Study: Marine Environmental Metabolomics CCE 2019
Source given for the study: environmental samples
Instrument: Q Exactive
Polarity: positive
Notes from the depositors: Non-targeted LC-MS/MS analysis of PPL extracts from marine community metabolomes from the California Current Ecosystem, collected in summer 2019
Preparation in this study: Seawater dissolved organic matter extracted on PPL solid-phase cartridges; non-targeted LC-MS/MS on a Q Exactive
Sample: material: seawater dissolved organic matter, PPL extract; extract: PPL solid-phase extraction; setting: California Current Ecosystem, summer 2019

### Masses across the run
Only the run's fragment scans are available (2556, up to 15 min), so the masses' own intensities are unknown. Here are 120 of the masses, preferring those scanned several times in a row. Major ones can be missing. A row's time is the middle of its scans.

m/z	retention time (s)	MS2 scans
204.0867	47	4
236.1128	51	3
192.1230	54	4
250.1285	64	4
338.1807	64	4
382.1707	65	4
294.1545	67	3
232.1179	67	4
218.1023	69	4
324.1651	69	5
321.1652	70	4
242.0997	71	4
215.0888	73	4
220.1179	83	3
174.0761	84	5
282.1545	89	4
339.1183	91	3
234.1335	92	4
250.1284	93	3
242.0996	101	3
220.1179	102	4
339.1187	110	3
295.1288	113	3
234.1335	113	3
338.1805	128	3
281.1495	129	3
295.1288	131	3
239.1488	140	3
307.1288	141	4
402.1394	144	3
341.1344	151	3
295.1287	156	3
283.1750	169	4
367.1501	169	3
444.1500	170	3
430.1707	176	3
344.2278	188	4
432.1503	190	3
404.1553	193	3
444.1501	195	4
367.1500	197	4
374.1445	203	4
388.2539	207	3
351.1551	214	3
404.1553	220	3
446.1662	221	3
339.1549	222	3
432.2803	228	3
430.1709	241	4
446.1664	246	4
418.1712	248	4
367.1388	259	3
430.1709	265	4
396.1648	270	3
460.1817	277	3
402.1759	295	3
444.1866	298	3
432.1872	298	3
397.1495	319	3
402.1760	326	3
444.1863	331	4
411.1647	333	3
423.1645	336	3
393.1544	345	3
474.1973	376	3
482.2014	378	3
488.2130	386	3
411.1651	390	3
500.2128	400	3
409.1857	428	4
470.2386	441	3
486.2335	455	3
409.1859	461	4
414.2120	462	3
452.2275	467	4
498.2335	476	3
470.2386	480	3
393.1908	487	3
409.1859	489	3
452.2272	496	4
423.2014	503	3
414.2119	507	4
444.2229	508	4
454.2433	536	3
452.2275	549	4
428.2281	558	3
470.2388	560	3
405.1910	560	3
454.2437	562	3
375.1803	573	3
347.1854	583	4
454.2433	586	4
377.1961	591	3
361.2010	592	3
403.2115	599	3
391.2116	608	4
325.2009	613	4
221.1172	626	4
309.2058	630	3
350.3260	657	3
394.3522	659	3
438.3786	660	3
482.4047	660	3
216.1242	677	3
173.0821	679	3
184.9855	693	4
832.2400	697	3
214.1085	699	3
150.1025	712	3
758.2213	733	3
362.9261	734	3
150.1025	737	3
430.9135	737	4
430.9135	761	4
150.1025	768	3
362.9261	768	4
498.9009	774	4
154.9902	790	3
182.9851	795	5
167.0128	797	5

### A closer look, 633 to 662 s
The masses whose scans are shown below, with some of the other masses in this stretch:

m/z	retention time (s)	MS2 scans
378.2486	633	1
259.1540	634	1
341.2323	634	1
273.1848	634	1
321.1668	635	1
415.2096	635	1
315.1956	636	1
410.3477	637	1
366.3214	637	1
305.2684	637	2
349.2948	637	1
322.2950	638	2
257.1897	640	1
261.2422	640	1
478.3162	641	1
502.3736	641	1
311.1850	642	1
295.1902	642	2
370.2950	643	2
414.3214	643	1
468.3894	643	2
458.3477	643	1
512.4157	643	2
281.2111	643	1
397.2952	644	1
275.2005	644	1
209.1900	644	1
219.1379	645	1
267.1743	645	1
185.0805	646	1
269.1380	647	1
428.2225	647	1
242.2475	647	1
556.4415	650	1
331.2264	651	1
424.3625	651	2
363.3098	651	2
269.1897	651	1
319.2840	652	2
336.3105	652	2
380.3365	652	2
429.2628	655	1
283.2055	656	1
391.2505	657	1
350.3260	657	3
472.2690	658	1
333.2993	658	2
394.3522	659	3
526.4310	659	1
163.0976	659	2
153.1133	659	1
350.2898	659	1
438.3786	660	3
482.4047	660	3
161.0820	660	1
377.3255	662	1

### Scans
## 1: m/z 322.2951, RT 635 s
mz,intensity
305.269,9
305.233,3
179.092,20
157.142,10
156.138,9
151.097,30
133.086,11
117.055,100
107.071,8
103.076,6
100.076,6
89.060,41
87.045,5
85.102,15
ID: Tentatively 2-[2-(2-undecoxyethoxy)ethoxy]ethanol, CCCCCCCCCCCOCCOCCOCCO or a related isomer (C17H36O4, [M+NH4]+).
Structure candidates for C17H36O4 [M+NH4]+, most likely first:
- 2-[2-(2-undecoxyethoxy)ethoxy]ethanol, CCCCCCCCCCCOCCOCCOCCO (35%)
- something else (65%)
Peaks:
- 85.102: C6H13+
- 87.045: C4H7O2+
- 103.076: C5H11O2+
- 107.071: C4H11O3+
- 117.055: C5H9O3+
- 151.097: C6H15O4+
- 156.138: C9H18NO+
- 305.269: C17H37O4+ (loss of NH3)

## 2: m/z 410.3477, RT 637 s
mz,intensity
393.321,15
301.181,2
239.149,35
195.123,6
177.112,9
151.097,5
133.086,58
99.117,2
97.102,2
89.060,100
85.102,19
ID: Tentatively 2-[2-[2-[2-(2-undecoxyethoxy)ethoxy]ethoxy]ethoxy]ethanol, CCCCCCCCCCCOCCOCCOCCOCCOCCO or a related isomer (C21H44O6, [M+NH4]+). Likely class: Organooxygen compounds.
Peaks:
- 85.102: C6H13+
- 151.097: C6H15O4+
- 195.123: C8H19O5+
- 239.149: C10H23O6+

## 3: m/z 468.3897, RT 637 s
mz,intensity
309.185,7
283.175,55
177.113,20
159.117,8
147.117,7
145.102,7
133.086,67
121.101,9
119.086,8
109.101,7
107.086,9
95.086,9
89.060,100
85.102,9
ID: Likely formula C24H50O7 ([M+NH4]+, ion C24H54NO7+).
Structure candidates for C24H50O7 [M+NH4]+, most likely first:
- Hexaethylene glycol monododecyl ether, CCCCCCCCCCCCOCCOCCOCCOCCOCCOCCO (38%)
- CCCCCCCCCCC(C)OCCOCCOCCOCCOCCOCCO (in silico) (5%)
- something else (57%)
Peaks:
- 85.102: C6H13+
- 95.086: C7H11+
- 107.086: C8H11+
- 109.101: C8H13+
- 119.086: C9H11+
- 121.101: C9H13+
- 145.102: C11H13+
- 147.117: C11H15+
- 159.117: C12H15+
- 283.175: C12H27O7+

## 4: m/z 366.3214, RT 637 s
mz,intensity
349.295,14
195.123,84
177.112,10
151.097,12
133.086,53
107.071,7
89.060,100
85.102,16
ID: Likely formula C19H40O5 ([M+NH4]+, ion C19H44NO5+). Likely class: Organooxygen compounds.
Structure candidates for C19H40O5 [M+NH4]+, most likely first:
- 2-[2-[2-(2-undecoxyethoxy)ethoxy]ethoxy]ethanol, CCCCCCCCCCCOCCOCCOCCOCCO (49%)
- something else (51%)
Peaks:
- 85.102: C6H13+
- 107.071: C4H11O3+
- 151.097: C6H15O4+
- 195.123: C8H19O5+
- 349.295: C19H41O5+ (loss of NH3)

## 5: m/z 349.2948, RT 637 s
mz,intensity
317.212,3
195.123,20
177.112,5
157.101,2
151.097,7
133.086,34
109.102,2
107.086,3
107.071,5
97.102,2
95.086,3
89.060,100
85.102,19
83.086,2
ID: Comes out with scan 4, and together they fit one molecule, C19H40O5, as [M+NH4]+ there and [M+H]+ here. That would make the ion C19H41O5+.
Peaks:
- 85.102: C6H13+
- 107.071: C4H11O3+
- 151.097: C6H15O4+
- 195.123: C8H19O5+

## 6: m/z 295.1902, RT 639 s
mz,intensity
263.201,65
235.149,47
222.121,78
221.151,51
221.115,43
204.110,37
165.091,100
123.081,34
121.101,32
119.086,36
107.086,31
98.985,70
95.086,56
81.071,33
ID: Composition C17H27O4+; not identified further.
Peaks:
- 81.071: C6H9+
- 95.086: C7H11+
- 107.086: C8H11+
- 119.086: C9H11+
- 121.101: C9H13+
- 123.081: C8H11O+
- 165.091: C10H13O2+

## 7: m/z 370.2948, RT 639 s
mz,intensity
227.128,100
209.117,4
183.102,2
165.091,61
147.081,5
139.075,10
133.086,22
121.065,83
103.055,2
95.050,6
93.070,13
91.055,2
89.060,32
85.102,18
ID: Likely formula C21H36O4 ([M+NH4]+, ion C21H40NO4+).
Structure candidates for C21H36O4 [M+NH4]+, most likely first:
- CCCCCCC(C)(C)c1ccc(OCCOCCOCCO)cc1 (29%)
- something else (71%)
Peaks:
- 85.102: C6H13+
- 93.070: C7H9+
- 95.050: C6H7O+
- 121.065: C8H9O+
- 139.075: C8H11O2+
- 147.081: C10H11O+
- 165.091: C10H13O2+
- 227.128: C12H19O4+

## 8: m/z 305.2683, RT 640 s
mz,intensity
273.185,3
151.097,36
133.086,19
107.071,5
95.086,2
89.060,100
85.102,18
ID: Appears at about the same time as scan 1, and together they fit one molecule, C17H36O4, as [M+NH4]+ there and [M+H]+ here. Likely 2-[2-(2-undecoxyethoxy)ethoxy]ethanol, CCCCCCCCCCCOCCOCCOCCO or a close isomer (C17H36O4, [M+H]+).
Peaks:
- 85.102: C6H13+
- 107.071: C4H11O3+
- 151.097: C6H15O4+

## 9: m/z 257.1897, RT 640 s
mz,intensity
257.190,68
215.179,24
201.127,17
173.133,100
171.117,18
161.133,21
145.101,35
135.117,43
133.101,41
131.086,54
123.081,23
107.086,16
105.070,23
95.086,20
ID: Composition C18H25O+; not identified further.
Peaks:
- 95.086: C7H11+
- 105.070: C8H9+
- 107.086: C8H11+
- 123.081: C8H11O+
- 131.086: C10H11+
- 133.101: C10H13+
- 135.117: C10H15+
- 145.101: C11H13+
- 161.133: C12H17+ (loss of C6H8O)
- 171.117: C13H15+ (loss of C5H10O)
- 173.133: C13H17+ (loss of C5H8O)
- 201.127: C14H17O+ (loss of C4H8)
- 215.179: C16H23+ (loss of C2H2O)
- 257.190: C18H25O+ precursor

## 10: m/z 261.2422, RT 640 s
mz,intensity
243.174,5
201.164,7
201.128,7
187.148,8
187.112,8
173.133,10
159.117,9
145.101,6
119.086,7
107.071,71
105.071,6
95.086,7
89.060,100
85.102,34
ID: Tentatively 2-(2-undecoxyethoxy)ethanol, CCCCCCCCCCCOCCOCCO or a related isomer (C15H32O3, [M+H]+).
Structure candidates for C15H32O3 [M+H]+, most likely first:
- 2-(2-undecoxyethoxy)ethanol, CCCCCCCCCCCOCCOCCO (24%)
- something else (76%)
Peaks:
- 85.102: C6H13+
- 95.086: C7H11+
- 107.071: C4H11O3+

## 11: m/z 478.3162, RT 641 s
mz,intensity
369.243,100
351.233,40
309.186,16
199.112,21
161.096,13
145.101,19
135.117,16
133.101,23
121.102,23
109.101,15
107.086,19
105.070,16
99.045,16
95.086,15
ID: Likely formula C27H40O6 ([M+NH4]+, ion C27H44NO6+).
Peaks:
- 95.086: C7H11+
- 99.045: C5H7O2+
- 105.070: C8H9+
- 107.086: C8H11+
- 109.101: C8H13+
- 121.102: C9H13+
- 133.101: C10H13+
- 135.117: C10H15+
- 145.101: C11H13+
- 161.096: C11H13O+
- 199.112: C14H15O+
- 351.233: C24H31O2+
- 369.243: C24H33O3+

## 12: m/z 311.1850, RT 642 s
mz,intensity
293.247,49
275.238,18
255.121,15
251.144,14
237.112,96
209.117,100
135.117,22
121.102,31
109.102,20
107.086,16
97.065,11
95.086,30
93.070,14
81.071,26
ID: Likely formula C17H26O5 ([M+H]+, ion C17H27O5+).
Peaks:
- 81.071: C6H9+
- 93.070: C7H9+
- 95.086: C7H11+
- 97.065: C6H9O+
- 107.086: C8H11+
- 109.102: C8H13+
- 121.102: C9H13+
- 135.117: C10H15+
- 209.117: C12H17O3+

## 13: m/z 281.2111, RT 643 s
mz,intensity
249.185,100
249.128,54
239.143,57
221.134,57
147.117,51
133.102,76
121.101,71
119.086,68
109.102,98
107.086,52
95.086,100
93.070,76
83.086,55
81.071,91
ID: Composition C17H29O3+; not identified further.
Peaks:
- 81.071: C6H9+
- 83.086: C6H11+
- 93.070: C7H9+
- 95.086: C7H11+
- 107.086: C8H11+
- 109.102: C8H13+
- 119.086: C9H11+
- 121.101: C9H13+
- 133.102: C10H13+
- 147.117: C11H15+
- 249.185: C16H25O2+ (loss of CH4O)

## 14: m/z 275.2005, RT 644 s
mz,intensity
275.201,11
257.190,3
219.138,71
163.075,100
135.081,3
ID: Composition C18H27O2+; not identified further.
Peaks:
- 163.075: C10H11O2+
- 219.138: C14H19O2+ (loss of C4H8)
- 275.201: C18H27O2+ precursor

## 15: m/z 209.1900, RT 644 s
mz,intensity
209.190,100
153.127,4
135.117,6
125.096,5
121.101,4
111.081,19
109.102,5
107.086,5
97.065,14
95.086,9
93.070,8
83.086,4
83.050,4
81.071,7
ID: Composition C14H25O+; not identified further.
Peaks:
- 81.071: C6H9+
- 83.050: C5H7O+
- 83.086: C6H11+
- 93.070: C7H9+
- 95.086: C7H11+
- 97.065: C6H9O+
- 107.086: C8H11+
- 109.102: C8H13+
- 111.081: C7H11O+ (loss of C7H14)
- 121.101: C9H13+ (loss of C5H12O)
- 125.096: C8H13O+ (loss of C6H12)
- 135.117: C10H15+ (loss of C4H10O)
- 153.127: C10H17O+ (loss of C4H8)
- 209.190: C14H25O+ precursor

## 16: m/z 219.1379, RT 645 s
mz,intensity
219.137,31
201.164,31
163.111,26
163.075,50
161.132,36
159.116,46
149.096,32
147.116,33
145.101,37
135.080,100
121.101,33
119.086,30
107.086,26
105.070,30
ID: Composition C14H19O2+; not identified further.
Peaks:
- 105.070: C8H9+
- 107.086: C8H11+
- 119.086: C9H11+
- 121.101: C9H13+ (loss of C5H6O2)
- 135.080: C9H11O+ (loss of C5H8O)
- 145.101: C11H13+ (loss of C3H6O2)
- 147.116: C11H15+ (loss of C3H4O2)
- 149.096: C10H13O+ (loss of C4H6O)
- 159.116: C12H15+ (loss of C2H4O2)
- 219.137: C14H19O2+ precursor

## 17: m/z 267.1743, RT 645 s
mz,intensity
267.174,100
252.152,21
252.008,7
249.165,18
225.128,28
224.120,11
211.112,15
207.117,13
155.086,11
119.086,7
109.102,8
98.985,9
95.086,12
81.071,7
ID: Composition C19H23O+; not identified further.
Peaks:
- 81.071: C6H9+
- 95.086: C7H11+
- 109.102: C8H13+
- 119.086: C9H11+
- 155.086: C12H11+
- 207.117: C16H15+ (loss of C3H8O)
- 211.112: C15H15O+ (loss of C4H8)
- 224.120: C16H16O+•
- 225.128: C16H17O+ (loss of C3H6)
- 249.165: C19H21+ (loss of H2O)
- 252.152: C18H20O+•
- 267.174: C19H23O+ precursor

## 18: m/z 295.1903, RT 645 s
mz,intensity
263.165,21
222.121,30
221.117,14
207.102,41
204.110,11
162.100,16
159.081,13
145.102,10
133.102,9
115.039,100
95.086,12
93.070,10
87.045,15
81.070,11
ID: Composition C17H27O4+; not identified further.
Peaks:
- 81.070: C6H9+
- 87.045: C4H7O2+
- 93.070: C7H9+
- 95.086: C7H11+
- 115.039: C5H7O3+
- 133.102: C10H13+
- 145.102: C11H13+
- 159.081: C11H11O+
- 207.102: C12H15O3+ (loss of C5H12O)
- 221.117: C13H17O3+ (loss of C4H10O)
- 263.165: C16H23O3+ (loss of CH4O)

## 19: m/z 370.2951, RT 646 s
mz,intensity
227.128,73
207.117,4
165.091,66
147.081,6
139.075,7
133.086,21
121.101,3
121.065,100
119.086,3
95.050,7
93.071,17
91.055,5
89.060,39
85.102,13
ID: Likely formula C21H36O4 ([M+NH4]+, ion C21H40NO4+). Likely class: Phenol ethers.
Structure candidates for C21H36O4 [M+NH4]+, most likely first:
- CCCCCCC(C)(C)c1ccc(OCCOCCOCCO)cc1 (29%)
- something else (71%)
Peaks:
- 85.102: C6H13+
- 91.055: C7H7+
- 93.071: C7H9+
- 95.050: C6H7O+
- 121.065: C8H9O+
- 139.075: C8H11O2+
- 147.081: C10H11O+
- 165.091: C10H13O2+
- 227.128: C12H19O4+

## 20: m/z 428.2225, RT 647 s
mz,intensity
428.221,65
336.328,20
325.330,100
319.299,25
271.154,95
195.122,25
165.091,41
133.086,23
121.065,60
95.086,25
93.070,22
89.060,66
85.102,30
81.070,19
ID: Fragments with one fitting formula: 133.086 C6H13O3+, 121.065 C8H9O+, 95.086 C7H11+, 93.070 C7H9+, 89.060 C4H9O2+, 85.102 C6H13+, 81.070 C6H9+. Possible markers: 133.086 (polyethylene glycol unit), 89.060 (polyethylene glycol unit).

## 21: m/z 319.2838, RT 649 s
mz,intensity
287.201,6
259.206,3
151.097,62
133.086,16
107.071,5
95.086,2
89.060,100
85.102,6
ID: [M+H]+ of C18H38O4. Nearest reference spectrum Triethylene Glycol Monododecyl Ether, CCCCCCCCCCCCOCCOCCOCCO; the fit is partial, so an isomer is as likely. The spectrum does not place double bonds or branches.
Peaks:
- 85.102: C6H13+
- 107.071: C4H11O3+
- 151.097: C6H15O4+

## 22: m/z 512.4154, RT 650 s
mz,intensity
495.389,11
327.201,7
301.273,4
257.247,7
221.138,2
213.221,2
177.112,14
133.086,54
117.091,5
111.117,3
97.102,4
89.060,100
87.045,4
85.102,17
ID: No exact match. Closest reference: Polidocanol, CCCCCCCCCCCCOCCOCCOCCOCCOCCOCCOCCOCCOCCO ([M+NH4]+ 600.4681), shifted by -88.0524 (-C4H8O2). Ion C26H58NO8+, neutral C26H54O8. The scaffold is a hypothesis.
Peaks:
- 85.102: C6H13+
- 87.045: C4H7O2+
- 89.060: C4H9O2+
- 97.102: C7H13+
- 111.117: C8H15+
- 117.091: C6H13O2+
- 133.086: C6H13O3+
- 177.112: C8H17O4+
- 213.221: C14H29O+
- 221.138: C10H21O5+
- 257.247: C16H33O2+
- 495.389: C26H55O8+ (loss of NH3)

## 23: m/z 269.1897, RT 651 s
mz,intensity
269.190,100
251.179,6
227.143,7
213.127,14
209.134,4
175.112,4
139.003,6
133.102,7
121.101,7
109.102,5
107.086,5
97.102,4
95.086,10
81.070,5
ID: Composition C19H25O+; not identified further.
Peaks:
- 81.070: C6H9+
- 95.086: C7H11+
- 97.102: C7H13+
- 107.086: C8H11+
- 109.102: C8H13+
- 121.101: C9H13+
- 133.102: C10H13+
- 175.112: C12H15O+ (loss of C7H10)
- 209.134: C16H17+ (loss of C3H8O)
- 213.127: C15H17O+ (loss of C4H8)
- 227.143: C16H19O+ (loss of C3H6)
- 251.179: C19H23+ (loss of H2O)
- 269.190: C19H25O+ precursor

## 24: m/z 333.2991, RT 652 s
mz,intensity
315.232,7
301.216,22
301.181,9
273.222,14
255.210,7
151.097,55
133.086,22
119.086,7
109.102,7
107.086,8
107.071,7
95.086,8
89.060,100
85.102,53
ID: Likely formula C19H40O4 ([M+H]+, ion C19H41O4+).
Structure candidates for C19H40O4 [M+H]+, most likely first:
- 2-[2-(2-tridecoxyethoxy)ethoxy]ethanol, CCCCCCCCCCCCCOCCOCCOCCO (47%)
- something else (53%)
Peaks:
- 85.102: C6H13+
- 95.086: C7H11+
- 107.071: C4H11O3+
- 107.086: C8H11+
- 109.102: C8H13+
- 119.086: C9H11+
- 151.097: C6H15O4+

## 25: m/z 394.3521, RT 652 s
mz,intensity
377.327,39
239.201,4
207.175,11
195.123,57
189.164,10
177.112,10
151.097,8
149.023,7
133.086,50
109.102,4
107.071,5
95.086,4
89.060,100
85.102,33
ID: Likely formula C21H44O5 ([M+NH4]+, ion C21H48NO5+). Likely class: Organooxygen compounds.
Structure candidates for C21H44O5 [M+NH4]+, most likely first:
- 2-[2-[2-(2-tridecoxyethoxy)ethoxy]ethoxy]ethanol, CCCCCCCCCCCCCOCCOCCOCCOCCO (39%)
- 2-[2-[2-[2-(11-methyldodecoxy)ethoxy]ethoxy]ethoxy]ethanol, CC(C)CCCCCCCCCCOCCOCCOCCOCCO (11%)
- CCCCCCCCCC(C)CCOCCOCCOCCOCCO (in silico) (3%)
- something else (47%)
Peaks:
- 85.102: C6H13+
- 95.086: C7H11+
- 107.071: C4H11O3+
- 109.102: C8H13+
- 151.097: C6H15O4+
- 189.164: C14H21+
- 195.123: C8H19O5+
- 207.175: C14H23O+
- 377.327: C21H45O5+ (loss of NH3)

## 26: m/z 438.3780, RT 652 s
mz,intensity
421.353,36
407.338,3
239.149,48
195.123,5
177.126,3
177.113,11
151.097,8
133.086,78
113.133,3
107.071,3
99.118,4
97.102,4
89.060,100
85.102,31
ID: Likely formula C23H48O6 ([M+NH4]+, ion C23H52NO6+).
Peaks:
- 85.102: C6H13+
- 97.102: C7H13+
- 151.097: C6H15O4+
- 195.123: C8H19O5+
- 239.149: C10H23O6+
- 421.353: C23H49O6+ (loss of NH3)

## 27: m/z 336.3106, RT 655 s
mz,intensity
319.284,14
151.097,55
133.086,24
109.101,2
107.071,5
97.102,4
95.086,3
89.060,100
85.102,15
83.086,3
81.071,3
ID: Elutes with scan 21, and the two masses fit one molecule, C18H38O4, as [M+H]+ there and [M+NH4]+ here. Likely Triethylene Glycol Monododecyl Ether, CCCCCCCCCCCCOCCOCCOCCO or a close isomer (C18H38O4, [M+NH4]+).
Peaks:
- 85.102: C6H13+
- 107.071: C4H11O3+
- 151.097: C6H15O4+

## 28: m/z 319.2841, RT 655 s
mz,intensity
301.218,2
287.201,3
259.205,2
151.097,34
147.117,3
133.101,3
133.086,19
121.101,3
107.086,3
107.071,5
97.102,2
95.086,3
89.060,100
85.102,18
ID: Elutes with scan 27, and together they fit one molecule, C18H38O4, as [M+NH4]+ there and [M+H]+ here. [M+H]+ of C18H38O4. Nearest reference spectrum Triethylene Glycol Monododecyl Ether, O(CCO)CCOCCOCCCCCCCCCCCC; the fit is partial, so an isomer is as likely. Branching and double-bond position are not determined by this spectrum.
Peaks:
- 85.102: C6H13+
- 97.102: C7H13+
- 107.071: C4H11O3+
- 151.097: C6H15O4+

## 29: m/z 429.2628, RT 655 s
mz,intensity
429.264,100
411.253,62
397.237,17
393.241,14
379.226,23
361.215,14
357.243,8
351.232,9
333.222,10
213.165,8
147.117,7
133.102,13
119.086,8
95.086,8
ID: Composition C26H37O5+; not identified further.
Peaks:
- 95.086: C7H11+
- 119.086: C9H11+
- 133.102: C10H13+
- 147.117: C11H15+
- 213.165: C16H21+
- 333.222: C24H29O+
- 351.232: C24H31O2+ (loss of C2H6O3)
- 357.243: C23H33O3+ (loss of C3H4O2)
- 397.237: C25H33O4+ (loss of CH4O)
- 411.253: C26H35O4+ (loss of H2O)
- 429.264: C26H37O5+ precursor

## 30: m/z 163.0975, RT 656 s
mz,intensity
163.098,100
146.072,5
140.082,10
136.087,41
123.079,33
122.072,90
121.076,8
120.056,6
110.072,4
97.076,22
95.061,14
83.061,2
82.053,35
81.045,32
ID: Composition C8H11N4+; not identified further.
Peaks:
- 81.045: C4H5N2+ (loss of C4H6N2)
- 95.061: C5H7N2+ (loss of C3H4N2)
- 97.076: C5H9N2+ (loss of C3H2N2)
- 110.072: C5H8N3+ (loss of C3H3N)
- 120.056: C6H6N3+ (loss of C2H5N)
- 121.076: C7H9N2+ (loss of CH2N2)
- 122.072: C6H8N3+ (loss of C2H3N)
- 123.079: C6H9N3+•
- 136.087: C7H10N3+ (loss of HCN)
- 146.072: C8H8N3+ (loss of NH3)
- 163.098: C8H11N4+ precursor

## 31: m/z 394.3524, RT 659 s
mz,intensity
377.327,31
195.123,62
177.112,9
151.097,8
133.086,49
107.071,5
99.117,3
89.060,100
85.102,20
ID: Likely formula C21H44O5 ([M+NH4]+, ion C21H48NO5+).
Structure candidates for C21H44O5 [M+NH4]+, most likely first:
- 2-[2-[2-(2-tridecoxyethoxy)ethoxy]ethoxy]ethanol, CCCCCCCCCCCCCOCCOCCOCCOCCO (13%)
- 2-[2-[2-(2-tridecan-7-yloxyethoxy)ethoxy]ethoxy]ethanol, CCCCCCC(CCCCCC)OCCOCCOCCOCCO (6%)
- CCCCCCCCCCCC(C)OCCOCCOCCOCCO (in silico) (4%)
- something else (77%)
Peaks:
- 85.102: C6H13+
- 107.071: C4H11O3+
- 151.097: C6H15O4+
- 195.123: C8H19O5+
- 377.327: C21H45O5+ (loss of NH3)

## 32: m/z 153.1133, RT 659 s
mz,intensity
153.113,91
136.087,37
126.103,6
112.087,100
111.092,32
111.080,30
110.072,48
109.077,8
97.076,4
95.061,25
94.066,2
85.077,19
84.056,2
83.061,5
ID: Composition C7H13N4+; not identified further.
Peaks:
- 83.061: C4H7N2+ (loss of C3H6N2)
- 85.077: C4H9N2+ (loss of C3H4N2)
- 95.061: C5H7N2+ (loss of C2H6N2)
- 97.076: C5H9N2+ (loss of C2H4N2)
- 109.077: C6H9N2+ (loss of CH4N2)
- 110.072: C5H8N3+ (loss of C2H5N)
- 111.092: C6H11N2+ (loss of CH2N2)
- 112.087: C5H10N3+ (loss of C2H3N)
- 126.103: C6H12N3+ (loss of HCN)
- 136.087: C7H10N3+ (loss of NH3)
- 153.113: C7H13N4+ precursor

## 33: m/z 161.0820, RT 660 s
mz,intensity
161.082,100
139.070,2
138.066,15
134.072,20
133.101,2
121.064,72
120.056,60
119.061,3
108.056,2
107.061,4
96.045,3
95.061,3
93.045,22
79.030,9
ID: Composition C8H9N4+; not identified further.
Peaks:
- 79.030: C4H3N2+ (loss of C4H6N2)
- 93.045: C5H5N2+ (loss of C3H4N2)
- 95.061: C5H7N2+ (loss of C3H2N2)
- 107.061: C6H7N2+ (loss of C2H2N2)
- 119.061: C7H7N2+ (loss of CH2N2)
- 120.056: C6H6N3+ (loss of C2H3N)
- 121.064: C6H7N3+•
- 134.072: C7H8N3+ (loss of HCN)
- 161.082: C8H9N4+ precursor

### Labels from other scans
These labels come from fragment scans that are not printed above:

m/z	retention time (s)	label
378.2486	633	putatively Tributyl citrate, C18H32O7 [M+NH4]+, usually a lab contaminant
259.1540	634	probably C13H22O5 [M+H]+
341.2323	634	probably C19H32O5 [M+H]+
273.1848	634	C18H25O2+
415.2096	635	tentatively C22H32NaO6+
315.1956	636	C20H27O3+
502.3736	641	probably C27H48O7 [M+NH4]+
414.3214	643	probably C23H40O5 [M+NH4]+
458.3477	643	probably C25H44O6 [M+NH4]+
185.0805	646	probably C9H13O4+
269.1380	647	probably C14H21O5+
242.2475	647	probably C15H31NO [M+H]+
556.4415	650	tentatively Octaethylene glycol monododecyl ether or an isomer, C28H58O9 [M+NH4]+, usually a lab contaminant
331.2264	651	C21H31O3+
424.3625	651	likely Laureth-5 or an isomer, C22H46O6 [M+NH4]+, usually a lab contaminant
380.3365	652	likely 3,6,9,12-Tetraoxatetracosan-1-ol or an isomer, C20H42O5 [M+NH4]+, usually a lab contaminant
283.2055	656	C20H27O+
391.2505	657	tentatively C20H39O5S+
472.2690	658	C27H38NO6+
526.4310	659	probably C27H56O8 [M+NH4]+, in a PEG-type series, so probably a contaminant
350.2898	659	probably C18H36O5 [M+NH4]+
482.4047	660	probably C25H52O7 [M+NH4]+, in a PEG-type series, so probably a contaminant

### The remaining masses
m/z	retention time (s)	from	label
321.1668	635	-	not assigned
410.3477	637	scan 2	tentatively 2-[2-[2-[2-(2-undecoxyethoxy)ethoxy]ethoxy]ethoxy]ethanol or an isomer, C21H44O6 [M+NH4]+, usually a lab contaminant
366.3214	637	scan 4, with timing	probably [M+NH4]+ of the molecule that gives 349.2948 (C19H40O5)
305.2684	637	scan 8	likely 2-[2-(2-undecoxyethoxy)ethoxy]ethanol or an isomer, C17H36O4 [M+H]+, usually a lab contaminant
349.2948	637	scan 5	probably C19H40O5 [M+H]+
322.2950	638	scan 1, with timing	probably [M+NH4]+ of the molecule that gives 305.2684 (likely 2-[2-(2-undecoxyethoxy)ethoxy]ethanol or an isomer), usually a lab contaminant
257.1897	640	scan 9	C18H25O+
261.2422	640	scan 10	tentatively 2-(2-undecoxyethoxy)ethanol or an isomer, C15H32O3 [M+H]+, usually a lab contaminant
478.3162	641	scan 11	probably C27H40O6 [M+NH4]+
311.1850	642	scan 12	probably C17H26O5 [M+H]+
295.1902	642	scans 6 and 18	C17H27O4+
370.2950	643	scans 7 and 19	probably C21H36O4 [M+NH4]+
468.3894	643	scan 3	probably C24H50O7 [M+NH4]+, in a PEG-type series, so probably a contaminant
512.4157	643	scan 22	probably C26H54O8 [M+NH4]+, in a PEG-type series, so probably a contaminant
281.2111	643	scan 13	C17H29O3+
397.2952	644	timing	probably [M+H]+ of the molecule that gives 414.3214 (C23H40O5)
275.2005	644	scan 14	C18H27O2+
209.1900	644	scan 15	C14H25O+
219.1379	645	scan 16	C14H19O2+
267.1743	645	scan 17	C19H23O+
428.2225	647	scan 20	not assigned
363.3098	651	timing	probably [M+H]+ of the molecule that gives 380.3365 (likely 3,6,9,12-Tetraoxatetracosan-1-ol or an isomer), usually a lab contaminant
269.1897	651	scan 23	C19H25O+
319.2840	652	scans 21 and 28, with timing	probably [M+H]+ of the molecule that gives 336.3105 (likely Triethylene Glycol Monododecyl Ether or an isomer), usually a lab contaminant
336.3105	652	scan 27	likely Triethylene Glycol Monododecyl Ether or an isomer, C18H38O4 [M+NH4]+, usually a lab contaminant
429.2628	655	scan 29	C26H37O5+
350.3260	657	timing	probably [M+NH4]+ of the molecule that gives 333.2993 (C19H40O4)
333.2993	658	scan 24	probably C19H40O4 [M+H]+
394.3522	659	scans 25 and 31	probably C21H44O5 [M+NH4]+, in a PEG-type series, so probably a contaminant
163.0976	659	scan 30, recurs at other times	C8H11N4+ (perhaps background, or a peak's tail)
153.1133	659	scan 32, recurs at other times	C7H13N4+ (perhaps background, or a peak's tail)
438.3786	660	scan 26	probably C23H48O6 [M+NH4]+, in a PEG-type series, so probably a contaminant
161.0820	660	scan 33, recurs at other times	C8H9N4+ (perhaps background, or a peak's tail)
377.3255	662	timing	probably [M+H]+ of the molecule that gives 394.3522 (C21H44O5), in a PEG-type series, so probably a contaminant

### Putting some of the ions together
- At 637 s, 2 masses probably come from one molecule, likely 2-[2-(2-undecoxyethoxy)ethoxy]ethanol or an isomer (C17H36O4), usually a lab contaminant: 305.2684 [M+H]+ and 322.2950 [M+NH4]+.
- At 637 s, 2 masses probably come from one molecule, C19H40O5: 349.2948 [M+H]+ and 366.3214 [M+NH4]+.
- At 643 s, 2 masses probably come from one molecule, C23H40O5: 414.3214 [M+NH4]+ and 397.2952 [M+H]+.
- At 652 s, 2 masses probably come from one molecule, likely Triethylene Glycol Monododecyl Ether or an isomer (C18H38O4), usually a lab contaminant: 336.3105 [M+NH4]+ and 319.2840 [M+H]+.
- At 652 s, 2 masses probably come from one molecule, likely 3,6,9,12-Tetraoxatetracosan-1-ol or an isomer (C20H42O5), usually a lab contaminant: 380.3365 [M+NH4]+ and 363.3098 [M+H]+.
- At 658 s, 2 masses probably come from one molecule, C19H40O4: 333.2993 [M+H]+ and 350.3260 [M+NH4]+.
- At 659 s, 2 masses probably come from one molecule, C21H44O5, in a PEG-type series, so probably a contaminant: 394.3522 [M+NH4]+ and 377.3255 [M+H]+.